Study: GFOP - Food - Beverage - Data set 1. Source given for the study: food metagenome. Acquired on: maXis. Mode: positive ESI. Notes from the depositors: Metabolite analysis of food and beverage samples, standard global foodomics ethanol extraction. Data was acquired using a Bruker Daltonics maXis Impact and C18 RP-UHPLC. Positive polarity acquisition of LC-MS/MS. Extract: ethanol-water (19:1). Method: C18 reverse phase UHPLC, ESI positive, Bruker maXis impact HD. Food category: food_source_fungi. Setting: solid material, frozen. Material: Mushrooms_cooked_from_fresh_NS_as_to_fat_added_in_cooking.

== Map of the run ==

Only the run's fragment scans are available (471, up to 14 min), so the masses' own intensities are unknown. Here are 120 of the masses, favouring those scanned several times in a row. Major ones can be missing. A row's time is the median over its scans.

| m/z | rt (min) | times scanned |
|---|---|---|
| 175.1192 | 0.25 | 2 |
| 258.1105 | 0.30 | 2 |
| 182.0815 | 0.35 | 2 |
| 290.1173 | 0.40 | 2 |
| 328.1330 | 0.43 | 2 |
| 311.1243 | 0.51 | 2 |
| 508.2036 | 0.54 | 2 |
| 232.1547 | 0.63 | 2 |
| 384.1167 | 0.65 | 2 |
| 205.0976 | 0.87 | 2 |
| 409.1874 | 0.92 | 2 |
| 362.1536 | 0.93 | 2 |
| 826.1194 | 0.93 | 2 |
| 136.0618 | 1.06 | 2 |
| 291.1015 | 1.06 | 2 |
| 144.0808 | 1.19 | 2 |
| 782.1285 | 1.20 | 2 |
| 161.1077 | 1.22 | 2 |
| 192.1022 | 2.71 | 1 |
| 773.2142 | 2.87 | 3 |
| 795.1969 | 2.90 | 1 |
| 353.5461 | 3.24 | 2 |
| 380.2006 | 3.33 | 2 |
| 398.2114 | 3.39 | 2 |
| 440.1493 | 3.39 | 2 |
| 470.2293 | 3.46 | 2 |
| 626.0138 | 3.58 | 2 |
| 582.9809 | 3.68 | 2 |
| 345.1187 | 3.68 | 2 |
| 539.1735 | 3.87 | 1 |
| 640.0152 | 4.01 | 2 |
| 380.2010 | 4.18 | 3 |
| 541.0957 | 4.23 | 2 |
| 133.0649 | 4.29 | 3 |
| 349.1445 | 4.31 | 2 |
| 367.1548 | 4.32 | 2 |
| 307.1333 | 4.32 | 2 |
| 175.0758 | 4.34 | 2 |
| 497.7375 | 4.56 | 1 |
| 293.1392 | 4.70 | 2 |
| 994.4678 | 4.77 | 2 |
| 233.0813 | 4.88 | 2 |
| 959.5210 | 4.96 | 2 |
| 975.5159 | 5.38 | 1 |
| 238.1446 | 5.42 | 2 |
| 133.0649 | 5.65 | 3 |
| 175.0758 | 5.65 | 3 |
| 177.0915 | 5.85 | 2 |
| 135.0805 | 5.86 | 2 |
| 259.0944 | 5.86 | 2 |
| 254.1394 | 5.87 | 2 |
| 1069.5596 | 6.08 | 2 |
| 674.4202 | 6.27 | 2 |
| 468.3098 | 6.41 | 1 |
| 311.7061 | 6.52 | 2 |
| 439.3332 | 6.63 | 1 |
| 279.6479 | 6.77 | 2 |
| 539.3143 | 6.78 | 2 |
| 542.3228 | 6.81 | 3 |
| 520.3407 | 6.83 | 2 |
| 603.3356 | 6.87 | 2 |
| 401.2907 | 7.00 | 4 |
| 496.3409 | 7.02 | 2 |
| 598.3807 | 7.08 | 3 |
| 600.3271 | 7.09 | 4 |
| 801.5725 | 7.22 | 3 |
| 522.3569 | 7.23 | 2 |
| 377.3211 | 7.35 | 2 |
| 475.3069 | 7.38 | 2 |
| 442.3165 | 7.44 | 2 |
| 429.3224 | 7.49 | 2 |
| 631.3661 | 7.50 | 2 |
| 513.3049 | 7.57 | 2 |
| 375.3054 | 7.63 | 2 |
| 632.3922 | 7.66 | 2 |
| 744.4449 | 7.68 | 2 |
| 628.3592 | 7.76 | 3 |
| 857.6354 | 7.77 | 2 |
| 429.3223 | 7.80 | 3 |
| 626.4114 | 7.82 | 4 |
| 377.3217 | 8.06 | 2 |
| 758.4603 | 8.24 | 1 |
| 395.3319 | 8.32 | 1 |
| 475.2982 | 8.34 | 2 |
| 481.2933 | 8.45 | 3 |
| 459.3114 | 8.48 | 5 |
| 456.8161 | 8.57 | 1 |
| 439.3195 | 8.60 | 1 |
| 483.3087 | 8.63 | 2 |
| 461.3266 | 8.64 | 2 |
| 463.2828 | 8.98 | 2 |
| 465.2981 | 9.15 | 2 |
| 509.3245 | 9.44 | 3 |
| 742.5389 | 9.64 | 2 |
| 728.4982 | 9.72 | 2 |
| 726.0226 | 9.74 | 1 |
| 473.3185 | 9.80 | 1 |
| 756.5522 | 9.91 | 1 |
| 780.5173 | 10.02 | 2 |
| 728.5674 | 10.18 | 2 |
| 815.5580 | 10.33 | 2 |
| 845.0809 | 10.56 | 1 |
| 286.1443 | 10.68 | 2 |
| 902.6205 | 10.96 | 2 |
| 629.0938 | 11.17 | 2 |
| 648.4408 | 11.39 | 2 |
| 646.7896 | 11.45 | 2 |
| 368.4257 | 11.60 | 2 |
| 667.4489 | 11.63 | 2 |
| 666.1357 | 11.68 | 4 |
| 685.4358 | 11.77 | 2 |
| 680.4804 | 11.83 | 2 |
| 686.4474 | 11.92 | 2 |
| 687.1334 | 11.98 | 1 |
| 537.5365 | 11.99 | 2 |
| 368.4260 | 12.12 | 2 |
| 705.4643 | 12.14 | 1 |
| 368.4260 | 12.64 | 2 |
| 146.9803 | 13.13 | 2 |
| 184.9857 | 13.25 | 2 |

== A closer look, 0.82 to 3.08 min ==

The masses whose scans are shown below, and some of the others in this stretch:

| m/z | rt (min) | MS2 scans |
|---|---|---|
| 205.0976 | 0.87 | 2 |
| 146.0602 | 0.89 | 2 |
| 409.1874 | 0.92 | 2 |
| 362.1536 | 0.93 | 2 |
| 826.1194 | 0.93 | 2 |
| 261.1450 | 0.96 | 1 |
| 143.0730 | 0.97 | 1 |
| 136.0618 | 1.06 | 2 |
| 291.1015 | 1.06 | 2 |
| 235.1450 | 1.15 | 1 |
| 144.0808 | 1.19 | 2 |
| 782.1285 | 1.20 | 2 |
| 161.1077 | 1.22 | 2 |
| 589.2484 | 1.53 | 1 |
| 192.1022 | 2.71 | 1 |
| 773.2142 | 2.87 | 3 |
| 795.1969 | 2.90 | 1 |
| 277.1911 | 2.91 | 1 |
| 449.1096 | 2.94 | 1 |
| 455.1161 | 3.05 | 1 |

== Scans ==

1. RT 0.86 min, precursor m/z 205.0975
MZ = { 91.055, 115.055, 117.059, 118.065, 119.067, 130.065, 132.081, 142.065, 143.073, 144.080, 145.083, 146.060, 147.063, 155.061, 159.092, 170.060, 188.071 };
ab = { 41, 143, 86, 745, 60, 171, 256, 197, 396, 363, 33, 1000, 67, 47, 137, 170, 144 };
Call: Putatively Tryptophan (C11H12N2O2, [M+H]+): NC(Cc1c[nH]c2ccccc12)C(=O)O. (Organoheterocyclic compounds > Indoles and derivatives).
Peak formulas, by exact mass:
91.055 = C7H7+
115.055 = C9H7+
118.065 = C8H8N+ from *c1c[nH]c2ccccc12
130.065 = C9H8N+ indolylmethyl (quinolinium)
132.081 = C9H10N+ from *Cc1c[nH]c2ccccc12
142.065 = C10H8N+
143.073 = C10H9N+•
144.080 = C10H10N+
146.060 = C9H8NO+
159.092 = C10H11N2+ tryptophan immonium
170.060 = C11H8NO+
188.071 = C11H10NO2+

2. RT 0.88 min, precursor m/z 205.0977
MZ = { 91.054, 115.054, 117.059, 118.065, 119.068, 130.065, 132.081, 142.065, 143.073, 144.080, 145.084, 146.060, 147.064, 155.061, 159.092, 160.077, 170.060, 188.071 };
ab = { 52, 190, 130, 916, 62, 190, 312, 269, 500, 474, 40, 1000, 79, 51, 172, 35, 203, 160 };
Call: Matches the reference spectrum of Tryptophan. Formula C11H12N2O2, ion [M+H]+, structure NC(Cc1c[nH]c2ccccc12)C(=O)O. Isomers are not excluded. (Indoles and derivatives).
Peak formulas, by exact mass:
91.054 = C7H7+
115.054 = C9H7+
118.065 = C8H8N+ from *c1c[nH]c2ccccc12
130.065 = C9H8N+ indolylmethyl (quinolinium)
132.081 = C9H10N+ from *Cc1c[nH]c2ccccc12
142.065 = C10H8N+
143.073 = C10H9N+•
144.080 = C10H10N+
146.060 = C9H8NO+
159.092 = C10H11N2+ tryptophan immonium
170.060 = C11H8NO+
188.071 = C11H10NO2+

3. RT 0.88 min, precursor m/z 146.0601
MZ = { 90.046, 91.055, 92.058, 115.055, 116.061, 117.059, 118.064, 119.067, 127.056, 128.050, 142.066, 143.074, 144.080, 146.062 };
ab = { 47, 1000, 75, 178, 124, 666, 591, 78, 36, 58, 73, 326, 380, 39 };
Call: The ion is C9H8NO+. This scan alone may not settle the call.

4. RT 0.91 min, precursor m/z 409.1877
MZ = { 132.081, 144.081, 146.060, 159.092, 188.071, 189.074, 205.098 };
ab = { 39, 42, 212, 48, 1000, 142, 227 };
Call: Appears at about the same time as scan 1, and together they fit one molecule, C11H12N2O2, as [M+H]+ there and [2M+H]+ here. That would make the ion C22H25N4O4+.
Peak formulas, by exact mass:
144.081 = C10H10N+
146.060 = C9H8NO+
159.092 = C10H11N2+
188.071 = C11H10NO2+
205.098 = C11H13N2O2+

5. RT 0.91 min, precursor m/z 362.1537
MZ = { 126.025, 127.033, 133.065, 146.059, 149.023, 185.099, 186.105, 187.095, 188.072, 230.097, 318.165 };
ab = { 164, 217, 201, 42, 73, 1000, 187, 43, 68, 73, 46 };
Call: Tentative formulas, best first: C18H24N3O3S+ 0.75. The first would be C18H23N3O3S as [M+H]+. Under C18H24N3O3S+: assigned product ions: 318.165 C17H24N3OS+, 149.023 C8H5O3+, 146.059 C9H8NO+, 133.065 C9H9O+, 127.033 C5H7N2S+.

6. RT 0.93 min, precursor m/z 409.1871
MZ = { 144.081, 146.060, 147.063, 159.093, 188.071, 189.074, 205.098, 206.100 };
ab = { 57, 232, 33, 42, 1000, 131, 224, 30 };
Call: Elutes with scan 1, and the two masses fit one molecule, C11H12N2O2, as [M+H]+ there and [2M+H]+ here. So this ion is probably C22H25N4O4+.
Peak formulas, by exact mass:
144.081 = C10H10N+
146.060 = C9H8NO+
159.093 = C10H11N2+
188.071 = C11H10NO2+
205.098 = C11H13N2O2+

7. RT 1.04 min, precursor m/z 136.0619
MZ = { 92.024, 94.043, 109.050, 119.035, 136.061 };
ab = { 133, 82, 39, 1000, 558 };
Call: The ion is C5H6N5+. Estimated probability 1.00. Likely class: Imidazopyrimidines.
Peak formulas, by exact mass:
92.024 = C4H2N3+
119.035 = C5H3N4+
136.061 = precursor

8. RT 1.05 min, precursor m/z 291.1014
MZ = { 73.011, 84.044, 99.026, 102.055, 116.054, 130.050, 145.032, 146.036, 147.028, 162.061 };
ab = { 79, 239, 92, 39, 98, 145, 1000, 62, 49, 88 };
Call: Tentatively CC=CSCC(NC(=O)CCC(N)C(=O)O)C(=O)O (C11H18N2O5S, [M+H]+). Estimated probability 0.65. Likely class: Carboxylic acids and derivatives.
Peak formulas, by exact mass:
73.011 = C3H5S+
84.044 = C4H6NO+
99.026 = C5H7S+
116.054 = C5H10NS+
130.050 = C5H8NO3+
145.032 = C6H9O2S+
147.028 = C5H7O5+
Structure candidates for C11H18N2O5S [M+H]+, most likely first:
CC=CSCC(NC(=O)CCC(N)C(=O)O)C(=O)O: 0.65
something else: 0.35

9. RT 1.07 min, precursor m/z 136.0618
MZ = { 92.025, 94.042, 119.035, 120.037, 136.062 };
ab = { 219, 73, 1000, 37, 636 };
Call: The ion is C5H6N5+. Estimated probability 1.00. Likely class: Imidazopyrimidines.
Peak formulas, by exact mass:
92.025 = C4H2N3+
119.035 = C5H3N4+
136.062 = precursor

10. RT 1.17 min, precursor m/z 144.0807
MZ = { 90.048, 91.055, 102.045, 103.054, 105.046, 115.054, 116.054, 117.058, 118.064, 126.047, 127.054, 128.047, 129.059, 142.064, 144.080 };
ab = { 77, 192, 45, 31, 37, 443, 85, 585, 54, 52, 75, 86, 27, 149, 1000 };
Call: Ion formula probably C10H10N+. Another ion of the same compound would help confirm this. Estimated probability 0.78.
Peak formulas, by exact mass:
91.055 = C7H7+
103.054 = C8H7+
115.054 = C9H7+
117.058 = C8H7N+•
127.054 = C10H7+
144.080 = precursor

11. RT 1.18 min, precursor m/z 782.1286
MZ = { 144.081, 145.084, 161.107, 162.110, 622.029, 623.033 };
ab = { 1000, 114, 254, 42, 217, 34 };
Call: Small ions: 161.107 C10H13N2+, 144.081 C10H10N+.

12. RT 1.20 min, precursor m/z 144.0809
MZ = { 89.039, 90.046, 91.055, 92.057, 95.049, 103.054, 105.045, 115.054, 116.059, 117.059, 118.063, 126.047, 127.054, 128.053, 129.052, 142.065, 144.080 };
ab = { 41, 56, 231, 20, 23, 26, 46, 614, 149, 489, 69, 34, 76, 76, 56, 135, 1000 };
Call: The ion is C10H10N+. Estimated probability 1.00. Likely class: Indoles and derivatives.
Peak formulas, by exact mass:
89.039 = C7H5+
91.055 = C7H7+
103.054 = C8H7+
115.054 = C9H7+
127.054 = C10H7+
144.080 = precursor

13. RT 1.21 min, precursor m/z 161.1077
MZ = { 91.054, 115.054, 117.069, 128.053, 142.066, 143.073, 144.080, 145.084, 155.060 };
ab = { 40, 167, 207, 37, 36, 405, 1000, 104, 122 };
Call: Likely Tryptamine, NCCc1c[nH]c2ccccc12 (C10H12N2, [M+H]+). Estimated probability 0.83. Likely class: Indoles and derivatives.
Peak formulas, by exact mass:
115.054 = C9H7+
143.073 = C10H9N+•
144.080 = C10H10N+
Structure candidates for C10H12N2 [M+H]+, most likely first:
Tryptamine, NCCc1c[nH]c2ccccc12: 0.83
something else: 0.17

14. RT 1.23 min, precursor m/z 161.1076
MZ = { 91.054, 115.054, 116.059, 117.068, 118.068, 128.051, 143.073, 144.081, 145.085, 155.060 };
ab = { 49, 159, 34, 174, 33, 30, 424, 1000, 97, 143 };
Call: The ion is C10H13N2+. Estimated probability 1.00. Likely class: Indoles and derivatives.
Peak formulas, by exact mass:
91.054 = C7H7+
115.054 = C9H7+
143.073 = C10H9N+•
144.081 = C10H10N+

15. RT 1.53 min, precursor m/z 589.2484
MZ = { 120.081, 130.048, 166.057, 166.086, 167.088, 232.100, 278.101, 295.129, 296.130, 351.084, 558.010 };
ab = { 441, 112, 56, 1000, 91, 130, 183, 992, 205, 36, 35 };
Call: The ion is C28H37N4O10+. Estimated probability 1.00. Likely class: Carboxylic acids and derivatives.
Peak formulas, by exact mass:
120.081 = C8H10N+
166.086 = C9H12NO2+
232.100 = C16H12N2+•
295.129 = C14H19N2O5+

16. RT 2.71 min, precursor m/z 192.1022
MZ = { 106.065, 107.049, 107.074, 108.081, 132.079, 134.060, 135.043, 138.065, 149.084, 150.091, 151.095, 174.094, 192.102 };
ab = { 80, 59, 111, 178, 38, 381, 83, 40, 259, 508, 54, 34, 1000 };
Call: The ion is C11H14NO2+. Estimated probability 1.00. Likely class: Pyridines and derivatives.
Peak formulas, by exact mass:
106.065 = C7H8N+
107.049 = C7H7O+
107.074 = C7H9N+•
108.081 = C7H10N+
134.060 = C8H8NO+
135.043 = C8H7O2+
149.084 = C9H11NO+•
150.091 = C9H12NO+
192.102 = precursor

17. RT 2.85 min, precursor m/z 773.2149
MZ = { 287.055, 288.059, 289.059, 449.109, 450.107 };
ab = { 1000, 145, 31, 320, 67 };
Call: The ion is C33H41O21+. Estimated probability 1.00. Likely class: Flavonoids.
Peak formulas, by exact mass:
287.055 = C15H11O6+
449.109 = C21H21O11+

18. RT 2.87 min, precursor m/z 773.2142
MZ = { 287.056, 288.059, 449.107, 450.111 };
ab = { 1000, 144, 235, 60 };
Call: The ion is C33H41O21+. Estimated probability 1.00. Likely class: Flavonoids.
Peak formulas, by exact mass:
287.056 = C15H11O6+
449.107 = C21H21O11+

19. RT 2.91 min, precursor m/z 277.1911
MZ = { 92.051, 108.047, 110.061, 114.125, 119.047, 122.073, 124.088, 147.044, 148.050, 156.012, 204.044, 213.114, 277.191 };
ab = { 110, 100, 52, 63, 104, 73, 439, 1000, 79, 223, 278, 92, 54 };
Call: C16H25N2O2+; most likely C16H24N2O2 as [M+H]+. No structure assigned. Estimated probability 0.91. Likely class: Cinnamic acids and derivatives.
Peak formulas, by exact mass:
110.061 = C6H8NO+
147.044 = C9H7O2+
277.191 = precursor
Structure candidates for C16H24N2O2 [M+H]+, most likely first:
NCCCCCCCNC(=O)C=Cc1ccc(O)cc1 (in silico): 0.17
something else: 0.83

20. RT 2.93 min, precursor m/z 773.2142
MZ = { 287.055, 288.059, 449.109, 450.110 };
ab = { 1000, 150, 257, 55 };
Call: The ion is C33H41O21+. Estimated probability 1.00. Likely class: Flavonoids.
Peak formulas, by exact mass:
287.055 = C15H11O6+
449.109 = C21H21O11+

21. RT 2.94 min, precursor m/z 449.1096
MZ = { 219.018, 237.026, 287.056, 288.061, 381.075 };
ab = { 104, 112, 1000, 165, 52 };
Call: The ion is C21H21O11+. Estimated probability 0.92.
Peak formulas, by exact mass:
287.056 = C15H11O6+

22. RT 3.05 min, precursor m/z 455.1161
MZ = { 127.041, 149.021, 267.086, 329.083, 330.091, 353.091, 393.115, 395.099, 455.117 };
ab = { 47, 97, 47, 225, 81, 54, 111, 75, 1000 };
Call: Licoagroside B, C18H24O12, [M+Na]+, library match (level 2). SMILES Cc1occc(=O)c1OC1OC(COC(=O)CC(C)(O)CC(=O)O)C(O)C(O)C1O Stereochemistry is not determined. Class: Lipids and lipid-like molecules > Saccharolipids.
Peak formulas, by exact mass:
149.021 = C6H6NaO3+
267.086 = C13H15O6+
393.115 = C17H22NaO9+
395.099 = C18H19O10+
455.117 = precursor

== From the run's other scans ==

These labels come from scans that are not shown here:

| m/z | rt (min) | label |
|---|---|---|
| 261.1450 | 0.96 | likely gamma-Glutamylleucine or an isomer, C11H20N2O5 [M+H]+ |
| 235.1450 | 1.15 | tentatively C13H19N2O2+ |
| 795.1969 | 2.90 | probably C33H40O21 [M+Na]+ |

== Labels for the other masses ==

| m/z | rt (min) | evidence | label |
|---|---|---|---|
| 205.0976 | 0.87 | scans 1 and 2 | putatively Tryptophan, C11H12N2O2 [M+H]+ |
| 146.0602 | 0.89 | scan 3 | probably C9H8NO+ |
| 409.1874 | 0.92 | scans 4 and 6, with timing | probably [2M+H]+ of the molecule that gives 205.0976 (putatively Tryptophan) |
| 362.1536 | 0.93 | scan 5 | not assigned |
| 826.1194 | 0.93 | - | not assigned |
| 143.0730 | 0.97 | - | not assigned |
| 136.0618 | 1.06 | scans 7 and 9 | C5H6N5+ |
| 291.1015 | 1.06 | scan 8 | tentatively CC=CSCC(NC(=O)CCC(N)C(=O)O)C(=O)O, C11H18N2O5S [M+H]+ |
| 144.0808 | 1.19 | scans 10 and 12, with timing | probably [M+H-NH3]+ of the molecule that gives 161.1077 (likely Tryptamine) |
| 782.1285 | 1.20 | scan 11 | not assigned |
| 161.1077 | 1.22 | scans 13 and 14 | likely Tryptamine, C10H12N2 [M+H]+ |
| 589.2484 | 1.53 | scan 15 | C28H37N4O10+ |
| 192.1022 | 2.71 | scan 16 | C11H14NO2+ |
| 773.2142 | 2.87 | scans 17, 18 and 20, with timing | probably [M+H]+ of the molecule that gives 795.1969 (C33H40O21) |
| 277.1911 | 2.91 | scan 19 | probably C16H24N2O2 [M+H]+ |
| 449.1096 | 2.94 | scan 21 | C21H21O11+ |
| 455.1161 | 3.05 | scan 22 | putatively Licoagroside B or an isomer, C18H24O12 [M+Na]+ |

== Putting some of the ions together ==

- At 0.87 min, 2 masses probably come from one molecule, putatively Tryptophan (C11H12N2O2): 205.0976 [M+H]+ and 409.1874 [2M+H]+.
- At 1.22 min, 2 masses probably come from one molecule, likely Tryptamine (C10H12N2): 161.1077 [M+H]+ and 144.0808 [M+H-NH3]+.
- At 2.90 min, 2 masses probably come from one molecule, C33H40O21: 795.1969 [M+Na]+ and 773.2142 [M+H]+.